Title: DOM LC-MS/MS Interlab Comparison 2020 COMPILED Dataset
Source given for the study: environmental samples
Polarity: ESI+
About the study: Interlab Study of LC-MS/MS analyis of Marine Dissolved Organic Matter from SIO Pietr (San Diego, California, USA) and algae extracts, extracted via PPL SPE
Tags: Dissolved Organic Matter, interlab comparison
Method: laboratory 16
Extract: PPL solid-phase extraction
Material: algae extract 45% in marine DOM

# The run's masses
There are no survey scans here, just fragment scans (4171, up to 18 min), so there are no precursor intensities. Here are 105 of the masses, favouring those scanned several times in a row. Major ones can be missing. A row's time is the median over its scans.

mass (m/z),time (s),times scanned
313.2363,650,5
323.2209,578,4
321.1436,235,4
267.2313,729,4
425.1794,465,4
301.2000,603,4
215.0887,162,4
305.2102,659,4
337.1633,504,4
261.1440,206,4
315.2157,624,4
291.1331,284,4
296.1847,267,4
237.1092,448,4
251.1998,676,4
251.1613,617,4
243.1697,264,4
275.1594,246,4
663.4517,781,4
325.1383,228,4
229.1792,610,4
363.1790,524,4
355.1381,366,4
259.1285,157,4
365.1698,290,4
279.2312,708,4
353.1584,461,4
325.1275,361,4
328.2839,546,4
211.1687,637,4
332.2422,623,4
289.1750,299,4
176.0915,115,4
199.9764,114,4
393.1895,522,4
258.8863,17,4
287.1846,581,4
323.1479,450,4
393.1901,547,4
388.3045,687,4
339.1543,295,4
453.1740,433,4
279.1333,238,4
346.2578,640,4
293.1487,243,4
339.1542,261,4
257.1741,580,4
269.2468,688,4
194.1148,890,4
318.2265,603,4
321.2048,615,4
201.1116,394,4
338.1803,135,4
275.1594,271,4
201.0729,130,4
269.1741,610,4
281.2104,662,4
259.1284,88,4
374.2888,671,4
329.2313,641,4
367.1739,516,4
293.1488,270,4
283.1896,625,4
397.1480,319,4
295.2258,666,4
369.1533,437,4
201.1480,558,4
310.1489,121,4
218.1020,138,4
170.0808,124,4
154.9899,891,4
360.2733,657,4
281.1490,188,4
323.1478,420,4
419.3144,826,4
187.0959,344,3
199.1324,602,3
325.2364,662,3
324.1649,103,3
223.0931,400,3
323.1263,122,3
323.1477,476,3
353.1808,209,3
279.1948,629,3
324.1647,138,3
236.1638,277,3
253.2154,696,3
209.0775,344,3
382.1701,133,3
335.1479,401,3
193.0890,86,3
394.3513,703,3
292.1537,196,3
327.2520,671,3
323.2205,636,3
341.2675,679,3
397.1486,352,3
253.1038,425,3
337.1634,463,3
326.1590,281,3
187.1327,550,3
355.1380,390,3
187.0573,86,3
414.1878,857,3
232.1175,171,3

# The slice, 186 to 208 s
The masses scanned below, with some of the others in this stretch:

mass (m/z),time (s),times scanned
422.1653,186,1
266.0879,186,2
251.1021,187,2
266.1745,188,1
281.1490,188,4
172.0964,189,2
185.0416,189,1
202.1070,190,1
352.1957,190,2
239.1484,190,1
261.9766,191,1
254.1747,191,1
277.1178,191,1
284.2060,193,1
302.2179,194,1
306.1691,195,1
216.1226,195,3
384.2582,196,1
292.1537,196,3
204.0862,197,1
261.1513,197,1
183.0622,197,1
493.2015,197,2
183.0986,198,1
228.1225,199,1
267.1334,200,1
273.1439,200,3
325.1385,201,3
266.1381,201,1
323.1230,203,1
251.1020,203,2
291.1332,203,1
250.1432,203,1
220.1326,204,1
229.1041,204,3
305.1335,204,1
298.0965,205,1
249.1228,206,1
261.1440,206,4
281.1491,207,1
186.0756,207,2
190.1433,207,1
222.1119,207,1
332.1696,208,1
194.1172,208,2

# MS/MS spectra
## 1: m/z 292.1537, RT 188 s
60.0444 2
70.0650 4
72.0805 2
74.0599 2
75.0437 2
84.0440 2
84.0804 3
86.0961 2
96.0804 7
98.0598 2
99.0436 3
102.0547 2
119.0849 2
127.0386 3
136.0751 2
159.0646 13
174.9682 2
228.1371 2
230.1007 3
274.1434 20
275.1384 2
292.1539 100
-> Likely formula C16H21NO4 ([M+H]+, ion C16H22NO4+).
Peaks: 60.0444 C2H6NO+; 70.0650 C4H8N+; 72.0805 C4H10N+; 74.0599 C3H8NO+; 75.0437 C3H7O2+; 84.0440 C4H6NO+; 84.0804 C5H10N+; 86.0961 C5H12N+; 96.0804 C6H10N+; 98.0598 C5H8NO+; 99.0436 C5H7O2+; 102.0547 C4H8NO2+; 119.0849 C9H11+; 127.0386 C6H7O3+; 136.0751 C8H10NO+; 159.0646 C7H11O4+; 228.1371 C15H18NO+ (loss of CH2O2 + H2O); 274.1434 C16H20NO3+ (loss of H2O); 292.1539 C16H22NO4+ (precursor)
Structure candidates for C16H21NO4 [M+H]+, most likely first: O=C1CC2CC3C(=O)C4(O)N5CCCC13C4(C2)C(O)CC5: 34%; O=C1C=C2C(O)(CCCN3CCC4=CCC(O)CC423)CO1: 4%; something else: 62%

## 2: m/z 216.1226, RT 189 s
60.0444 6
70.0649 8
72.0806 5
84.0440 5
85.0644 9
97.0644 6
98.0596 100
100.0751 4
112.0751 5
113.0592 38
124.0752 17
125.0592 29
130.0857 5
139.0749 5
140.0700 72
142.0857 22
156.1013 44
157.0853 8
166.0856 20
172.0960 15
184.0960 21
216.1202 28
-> Composition C10H18NO4+; not identified further.
Peaks: 60.0444 C2H6NO+; 70.0649 C4H8N+; 72.0806 C4H10N+; 84.0440 C4H6NO+; 85.0644 C5H9O+; 97.0644 C6H9O+; 98.0596 C5H8NO+; 100.0751 C5H10NO+; 112.0751 C6H10NO+; 113.0592 C6H9O2+; 124.0752 C7H10NO+ (loss of C3H8O3); 125.0592 C7H9O2+ (loss of C3H9NO2); 130.0857 C6H12NO2+ (loss of C4H6O2); 139.0749 C8H11O2+ (loss of C2H7NO2); 140.0700 C7H10NO2+ (loss of C3H8O2); 142.0857 C7H12NO2+ (loss of C3H6O2); 156.1013 C8H14NO2+ (loss of C2H4O2); 157.0853 C8H13O3+ (loss of C2H5NO); 166.0856 C9H12NO2+; 172.0960 C8H14NO3+ (loss of C2H4O); 184.0960 C9H14NO3+ (loss of CH4O); 216.1202 C10H18NO4+ (precursor)

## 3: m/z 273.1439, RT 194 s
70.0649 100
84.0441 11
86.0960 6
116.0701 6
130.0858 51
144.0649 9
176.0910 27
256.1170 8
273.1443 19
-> Likely formula C12H20N2O5 ([M+H]+, ion C12H21N2O5+). Likely class: Carboxylic acids and derivatives.
Peaks: 70.0649 C4H8N+; 84.0441 C4H6NO+; 86.0960 C5H12N+; 116.0701 C5H10NO2+; 130.0858 C6H12NO2+; 144.0649 C6H10NO3+; 176.0910 C7H14NO4+ (loss of C5H7NO); 256.1170 C12H18NO5+ (loss of NH3); 273.1443 C12H21N2O5+ (precursor)

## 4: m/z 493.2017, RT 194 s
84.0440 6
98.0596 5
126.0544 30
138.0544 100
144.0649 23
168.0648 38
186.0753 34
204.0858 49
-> Composition C20H33N2O12+; not identified further. Likely class: Organooxygen compounds.
Peaks: 84.0440 C4H6NO+; 98.0596 C5H8NO+; 126.0544 C6H8NO2+; 138.0544 C7H8NO2+; 144.0649 C6H10NO3+; 168.0648 C8H10NO3+; 186.0753 C8H12NO4+; 204.0858 C8H14NO5+

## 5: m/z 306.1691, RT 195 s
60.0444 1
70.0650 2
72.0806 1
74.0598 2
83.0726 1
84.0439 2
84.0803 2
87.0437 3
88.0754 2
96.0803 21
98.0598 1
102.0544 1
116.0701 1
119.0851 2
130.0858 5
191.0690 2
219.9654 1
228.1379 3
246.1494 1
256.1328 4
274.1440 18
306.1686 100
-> Likely formula C17H23NO4 ([M+H]+, ion C17H24NO4+).
Peaks: 60.0444 C2H6NO+; 70.0650 C4H8N+; 72.0806 C4H10N+; 74.0598 C3H8NO+; 84.0439 C4H6NO+; 84.0803 C5H10N+; 87.0437 C4H7O2+; 88.0754 C4H10NO+; 96.0803 C6H10N+; 98.0598 C5H8NO+; 102.0544 C4H8NO2+; 116.0701 C5H10NO2+; 119.0851 C9H11+; 130.0858 C6H12NO2+; 191.0690 C11H11O3+; 228.1379 C15H18NO+ (loss of C2H6O3); 256.1328 C16H18NO2+; 306.1686 C17H24NO4+ (precursor)
Structure candidates for C17H23NO4 [M+H]+, most likely first: COC1CC=C2CCN3CCCC4(O)COC(=O)C=C4C23C1: 18%; something else: 82%

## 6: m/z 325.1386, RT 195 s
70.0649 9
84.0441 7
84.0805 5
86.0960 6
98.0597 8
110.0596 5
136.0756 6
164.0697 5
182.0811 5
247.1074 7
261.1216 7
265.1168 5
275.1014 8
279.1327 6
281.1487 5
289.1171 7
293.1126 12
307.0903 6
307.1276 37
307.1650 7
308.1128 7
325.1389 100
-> Likely formula C15H20N2O6 ([M+H]+, ion C15H21N2O6+). Likely class: Carboxylic acids and derivatives.
Peaks: 70.0649 C4H8N+; 84.0441 C4H6NO+; 84.0805 C5H10N+; 86.0960 C5H12N+; 98.0597 C5H8NO+; 110.0596 C6H8NO+; 136.0756 C8H10NO+; 164.0697 C9H10NO2+; 182.0811 C9H12NO3+; 247.1074 C13H15N2O3+ (loss of C2H6O3); 261.1216 C14H17N2O3+ (loss of CH2O2 + H2O); 265.1168 C13H17N2O4+ (loss of C2H4O2); 275.1014 C14H15N2O4+; 279.1327 C14H19N2O4+ (loss of CH2O2); 281.1487 C14H21N2O4+ (loss of CO2); 289.1171 C15H17N2O4+ (loss of 2 H2O); 293.1126 C14H17N2O5+ (loss of CH4O); 307.1276 C15H19N2O5+ (loss of H2O); 325.1389 C15H21N2O6+ (precursor)

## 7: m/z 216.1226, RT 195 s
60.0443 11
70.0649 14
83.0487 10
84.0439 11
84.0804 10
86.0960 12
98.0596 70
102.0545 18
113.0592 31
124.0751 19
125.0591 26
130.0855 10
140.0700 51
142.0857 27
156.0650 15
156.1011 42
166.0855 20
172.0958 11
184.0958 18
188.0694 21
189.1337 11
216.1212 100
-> Composition C10H18NO4+; not identified further.
Peaks: 60.0443 C2H6NO+; 70.0649 C4H8N+; 83.0487 C5H7O+; 84.0439 C4H6NO+; 84.0804 C5H10N+; 86.0960 C5H12N+; 98.0596 C5H8NO+; 102.0545 C4H8NO2+; 113.0592 C6H9O2+; 124.0751 C7H10NO+ (loss of C3H8O3); 125.0591 C7H9O2+ (loss of C3H9NO2); 130.0855 C6H12NO2+ (loss of C4H6O2); 140.0700 C7H10NO2+ (loss of C3H8O2); 142.0857 C7H12NO2+ (loss of C3H6O2); 156.0650 C7H10NO3+ (loss of C3H8O); 156.1011 C8H14NO2+ (loss of C2H4O2); 166.0855 C9H12NO2+; 172.0958 C8H14NO3+ (loss of C2H4O); 184.0958 C9H14NO3+ (loss of CH4O); 216.1212 C10H18NO4+ (precursor)

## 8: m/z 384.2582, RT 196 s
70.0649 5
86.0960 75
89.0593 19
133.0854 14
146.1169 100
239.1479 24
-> Tentative composition C17H38NO8+.
Peaks: 70.0649 C4H8N+; 86.0960 C5H12N+; 89.0593 C4H9O2+; 133.0854 C6H13O3+; 146.1169 C7H16NO2+; 239.1479 C10H23O6+

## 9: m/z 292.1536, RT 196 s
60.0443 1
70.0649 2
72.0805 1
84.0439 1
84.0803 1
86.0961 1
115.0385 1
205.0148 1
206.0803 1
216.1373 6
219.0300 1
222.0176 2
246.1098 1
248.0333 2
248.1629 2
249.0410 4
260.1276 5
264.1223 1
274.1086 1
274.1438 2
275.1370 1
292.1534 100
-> Likely formula C16H21NO4 ([M+H]+, ion C16H22NO4+).
Peaks: 60.0443 C2H6NO+; 70.0649 C4H8N+; 72.0805 C4H10N+; 84.0439 C4H6NO+; 84.0803 C5H10N+; 86.0961 C5H12N+; 115.0385 C5H7O3+; 206.0803 C11H12NO3+ (loss of C5H10O); 216.1373 C14H18NO+ (loss of C2H4O3); 248.1629 C15H22NO2+ (loss of CO2); 260.1276 C15H18NO3+ (loss of CH4O); 264.1223 C14H18NO4+ (loss of C2H4); 292.1534 C16H22NO4+ (precursor)

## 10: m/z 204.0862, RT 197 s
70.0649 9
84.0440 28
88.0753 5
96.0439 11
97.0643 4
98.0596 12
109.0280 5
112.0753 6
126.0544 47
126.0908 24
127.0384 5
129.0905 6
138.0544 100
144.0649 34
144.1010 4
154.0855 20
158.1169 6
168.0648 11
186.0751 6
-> Composition C8H14NO5+; not identified further.
Peaks: 70.0649 C4H8N+; 84.0440 C4H6NO+; 88.0753 C4H10NO+; 96.0439 C5H6NO+; 97.0643 C6H9O+; 98.0596 C5H8NO+; 109.0280 C6H5O2+; 112.0753 C6H10NO+ (loss of C2H4O4); 126.0544 C6H8NO2+ (loss of C2H6O3); 126.0908 C7H12NO+ (loss of CH2O4); 127.0384 C6H7O3+ (loss of C2H7NO2); 129.0905 C7H13O2+ (loss of CHNO3); 138.0544 C7H8NO2+; 144.0649 C6H10NO3+ (loss of C2H4O2); 168.0648 C8H10NO3+ (loss of 2 H2O); 186.0751 C8H12NO4+ (loss of H2O)

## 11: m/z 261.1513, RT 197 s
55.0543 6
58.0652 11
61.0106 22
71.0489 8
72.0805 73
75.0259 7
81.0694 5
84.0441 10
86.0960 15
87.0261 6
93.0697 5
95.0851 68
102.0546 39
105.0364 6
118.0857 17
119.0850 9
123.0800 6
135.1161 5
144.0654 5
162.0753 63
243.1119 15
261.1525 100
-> Low-mass fragments fit 118.0857 C5H12NO2+, 95.0851 C7H11+, 81.0694 C6H9+, 72.0805 C4H10N+, 71.0489 C4H7O+, 58.0652 C3H8N+, 55.0543 C4H7+.

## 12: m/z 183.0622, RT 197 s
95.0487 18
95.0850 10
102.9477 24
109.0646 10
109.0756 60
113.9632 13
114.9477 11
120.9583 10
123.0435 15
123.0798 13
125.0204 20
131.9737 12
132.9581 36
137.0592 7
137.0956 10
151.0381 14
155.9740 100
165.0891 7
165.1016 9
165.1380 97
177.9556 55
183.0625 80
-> Low-mass fragments fit 109.0756 C6H9N2+.

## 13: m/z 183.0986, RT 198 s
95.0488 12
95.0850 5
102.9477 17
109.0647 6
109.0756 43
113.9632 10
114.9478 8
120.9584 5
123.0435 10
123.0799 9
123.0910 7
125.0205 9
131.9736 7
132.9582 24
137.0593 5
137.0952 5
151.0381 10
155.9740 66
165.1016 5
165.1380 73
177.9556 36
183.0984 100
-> Tentative composition C6H11N6O+. The call may need more than this one scan.

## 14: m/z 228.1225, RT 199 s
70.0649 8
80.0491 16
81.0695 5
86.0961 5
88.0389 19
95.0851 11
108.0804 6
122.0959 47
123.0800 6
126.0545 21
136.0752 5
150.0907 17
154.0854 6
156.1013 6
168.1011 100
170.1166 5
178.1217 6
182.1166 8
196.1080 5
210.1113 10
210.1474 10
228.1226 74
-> Composition C11H18NO4+; not identified further. Likely class: Carboxylic acids and derivatives.
Peaks: 70.0649 C4H8N+; 80.0491 C5H6N+; 81.0695 C6H9+; 86.0961 C5H12N+; 88.0389 C3H6NO2+; 95.0851 C7H11+; 108.0804 C7H10N+; 122.0959 C8H12N+; 123.0800 C8H11O+; 126.0545 C6H8NO2+; 136.0752 C8H10NO+ (loss of C3H8O3); 150.0907 C9H12NO+ (loss of C2H6O3); 154.0854 C8H12NO2+ (loss of C3H6O2); 156.1013 C8H14NO2+ (loss of C3H4O2); 168.1011 C9H14NO2+ (loss of C2H4O2); 170.1166 C9H16NO2+ (loss of C2H2O2); 182.1166 C10H16NO2+ (loss of CH2O2); 210.1113 C11H16NO3+ (loss of H2O); 228.1226 C11H18NO4+ (precursor)

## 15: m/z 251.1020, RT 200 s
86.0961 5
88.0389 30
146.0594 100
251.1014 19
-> Likely formula C12H14N2O4 ([M+H]+, ion C12H15N2O4+).
Peaks: 88.0389 C3H6NO2+; 146.0594 C9H8NO+; 251.1014 C12H15N2O4+ (precursor)
Structure candidates for C12H14N2O4 [M+H]+, most likely first: COC(=O)C(N)CC1(O)C(=O)Nc2ccccc21 (in silico): 10%; something else: 90%

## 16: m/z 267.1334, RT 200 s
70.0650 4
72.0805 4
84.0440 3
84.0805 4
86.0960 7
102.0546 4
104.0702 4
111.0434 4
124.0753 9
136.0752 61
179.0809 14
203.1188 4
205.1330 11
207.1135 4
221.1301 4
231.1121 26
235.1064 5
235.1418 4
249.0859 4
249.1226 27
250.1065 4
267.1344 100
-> Likely formula C13H18N2O4 ([M+H]+, ion C13H19N2O4+).
Peaks: 70.0650 C4H8N+; 72.0805 C4H10N+; 84.0440 C4H6NO+; 84.0805 C5H10N+; 86.0960 C5H12N+; 102.0546 C4H8NO2+; 104.0702 C4H10NO2+; 111.0434 C6H7O2+; 124.0753 C7H10NO+; 136.0752 C8H10NO+; 179.0809 C9H11N2O2+ (loss of C4H8O2); 205.1330 C12H17N2O+ (loss of CH2O3); 231.1121 C13H15N2O2+ (loss of 2 H2O); 235.1064 C12H15N2O3+ (loss of CH4O); 249.1226 C13H17N2O3+ (loss of H2O); 250.1065 C13H16NO4+ (loss of NH3); 267.1344 C13H19N2O4+ (precursor)
Structure candidates for C13H18N2O4 [M+H]+, most likely first: jenamidine B, CC(=CC(C)O)C1=CC(=O)N2CCCC(=O)C2(O)N1: 6%; Jenamidine C, CCC=C(CO)C1=CC(=O)N2CCCC(=O)C2(O)N1: 6%; 2-(4-aminobutanoylamino)-3-(4-hydroxyphenyl)propanoic acid, NCCCC(=O)NC(Cc1ccc(O)cc1)C(=O)O: 3%; something else: 85%

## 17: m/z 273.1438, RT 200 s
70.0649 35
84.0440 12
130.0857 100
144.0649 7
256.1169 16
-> Likely formula C12H20N2O5 ([M+H]+, ion C12H21N2O5+). Likely class: Carboxylic acids and derivatives.
Peaks: 70.0649 C4H8N+; 84.0440 C4H6NO+; 130.0857 C6H12NO2+; 144.0649 C6H10NO3+; 256.1169 C12H18NO5+ (loss of NH3)
Structure candidates for C12H20N2O5 [M+H]+, most likely first: COC(=O)C(N)CCC(=O)N1CCCC1C(=O)OC (in silico): 17%; something else: 83%

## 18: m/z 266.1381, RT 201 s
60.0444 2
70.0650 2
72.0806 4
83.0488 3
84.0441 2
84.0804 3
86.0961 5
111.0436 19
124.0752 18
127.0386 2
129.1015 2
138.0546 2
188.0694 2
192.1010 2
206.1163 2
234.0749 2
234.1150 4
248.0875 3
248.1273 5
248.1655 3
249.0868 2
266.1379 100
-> Composition C14H20NO4+; not identified further.
Peaks: 60.0444 C2H6NO+; 70.0650 C4H8N+; 72.0806 C4H10N+; 83.0488 C5H7O+; 84.0441 C4H6NO+; 84.0804 C5H10N+; 86.0961 C5H12N+; 111.0436 C6H7O2+; 124.0752 C7H10NO+; 127.0386 C6H7O3+; 138.0546 C7H8NO2+; 188.0694 C11H10NO2+; 192.1010 C11H14NO2+ (loss of C3H6O2); 206.1163 C12H16NO2+ (loss of C2H4O2); 248.1273 C14H18NO3+ (loss of H2O); 266.1379 C14H20NO4+ (precursor)

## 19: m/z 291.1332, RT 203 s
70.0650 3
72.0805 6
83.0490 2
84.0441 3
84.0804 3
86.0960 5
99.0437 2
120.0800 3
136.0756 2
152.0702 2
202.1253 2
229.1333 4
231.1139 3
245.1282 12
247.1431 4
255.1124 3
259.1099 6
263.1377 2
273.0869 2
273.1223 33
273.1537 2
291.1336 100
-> Composition C15H19N2O4+; not identified further.
Peaks: 70.0650 C4H8N+; 72.0805 C4H10N+; 83.0490 C5H7O+; 84.0441 C4H6NO+; 84.0804 C5H10N+; 86.0960 C5H12N+; 99.0437 C5H7O2+; 120.0800 C8H10N+; 136.0756 C8H10NO+; 152.0702 C8H10NO2+; 229.1333 C14H17N2O+ (loss of CH2O3); 245.1282 C14H17N2O2+ (loss of CH2O2); 247.1431 C14H19N2O2+ (loss of CO2); 255.1124 C15H15N2O2+ (loss of 2 H2O); 263.1377 C14H19N2O3+ (loss of CO); 273.1223 C15H17N2O3+ (loss of H2O); 291.1336 C15H19N2O4+ (precursor)

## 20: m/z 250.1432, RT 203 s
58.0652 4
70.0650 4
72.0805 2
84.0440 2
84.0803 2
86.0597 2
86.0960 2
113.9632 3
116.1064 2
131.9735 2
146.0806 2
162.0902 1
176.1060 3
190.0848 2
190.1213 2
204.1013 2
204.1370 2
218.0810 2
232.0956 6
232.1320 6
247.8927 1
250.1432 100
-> Composition C14H20NO3+; not identified further.
Peaks: 58.0652 C3H8N+; 70.0650 C4H8N+; 72.0805 C4H10N+; 84.0440 C4H6NO+; 84.0803 C5H10N+; 86.0597 C4H8NO+; 86.0960 C5H12N+; 116.1064 C6H14NO+; 146.0806 C6H12NO3+; 162.0902 C10H12NO+ (loss of C4H8O2); 176.1060 C11H14NO+ (loss of C3H6O2); 190.0848 C11H12NO2+ (loss of C3H8O); 190.1213 C12H16NO+ (loss of C2H4O2); 204.1013 C12H14NO2+ (loss of C2H6O); 204.1370 C13H18NO+ (loss of CH2O2); 232.1320 C14H18NO2+ (loss of H2O); 250.1432 C14H20NO3+ (precursor)

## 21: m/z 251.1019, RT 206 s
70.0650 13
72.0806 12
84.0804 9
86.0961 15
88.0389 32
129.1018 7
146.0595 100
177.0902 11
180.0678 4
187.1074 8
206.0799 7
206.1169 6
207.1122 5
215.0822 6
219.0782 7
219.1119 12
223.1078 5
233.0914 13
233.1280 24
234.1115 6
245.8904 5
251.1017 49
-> Composition C12H15N2O4+; not identified further. A better scan would help confirm this.
Peaks: 70.0650 C4H8N+; 72.0806 C4H10N+; 84.0804 C5H10N+; 88.0389 C3H6NO2+; 146.0595 C9H8NO+; 177.0902 C11H13O2+ (loss of CH2N2O2); 206.0799 C11H12NO3+ (loss of CH3NO); 207.1122 C11H15N2O2+ (loss of CO2); 223.1078 C11H15N2O3+ (loss of CO); 233.0914 C12H13N2O3+ (loss of H2O); 251.1017 C12H15N2O4+ (precursor)

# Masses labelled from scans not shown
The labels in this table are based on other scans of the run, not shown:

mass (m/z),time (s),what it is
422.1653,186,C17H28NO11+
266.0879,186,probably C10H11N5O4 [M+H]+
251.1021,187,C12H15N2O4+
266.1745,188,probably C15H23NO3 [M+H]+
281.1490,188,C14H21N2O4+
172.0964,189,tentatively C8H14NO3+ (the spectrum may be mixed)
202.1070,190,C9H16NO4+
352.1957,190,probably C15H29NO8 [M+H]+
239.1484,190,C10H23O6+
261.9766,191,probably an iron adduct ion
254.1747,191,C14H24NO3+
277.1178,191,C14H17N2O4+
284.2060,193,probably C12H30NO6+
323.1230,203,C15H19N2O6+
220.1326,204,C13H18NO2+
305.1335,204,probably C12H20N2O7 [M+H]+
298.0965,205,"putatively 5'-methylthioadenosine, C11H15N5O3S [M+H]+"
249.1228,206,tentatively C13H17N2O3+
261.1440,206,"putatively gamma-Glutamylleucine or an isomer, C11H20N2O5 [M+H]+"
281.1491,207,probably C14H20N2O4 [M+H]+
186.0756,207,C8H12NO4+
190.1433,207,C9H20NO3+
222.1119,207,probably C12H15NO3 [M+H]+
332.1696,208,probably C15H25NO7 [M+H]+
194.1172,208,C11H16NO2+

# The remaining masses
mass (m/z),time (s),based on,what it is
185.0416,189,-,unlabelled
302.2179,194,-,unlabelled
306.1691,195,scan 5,probably C17H23NO4 [M+H]+
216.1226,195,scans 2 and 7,C10H18NO4+
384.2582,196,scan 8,tentatively C17H38NO8+
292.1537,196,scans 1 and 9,probably C16H21NO4 [M+H]+
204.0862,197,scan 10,C8H14NO5+
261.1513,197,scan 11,unlabelled
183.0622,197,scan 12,unlabelled
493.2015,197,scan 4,C20H33N2O12+
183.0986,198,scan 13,tentatively C6H11N6O+
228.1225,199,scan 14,C11H18NO4+
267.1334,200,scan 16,probably C13H18N2O4 [M+H]+
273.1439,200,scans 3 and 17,probably C12H20N2O5 [M+H]+
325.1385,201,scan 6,probably C15H20N2O6 [M+H]+
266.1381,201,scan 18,C14H20NO4+
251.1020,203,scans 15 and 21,probably C12H14N2O4 [M+H]+
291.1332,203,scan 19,C15H19N2O4+
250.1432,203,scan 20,C14H20NO3+
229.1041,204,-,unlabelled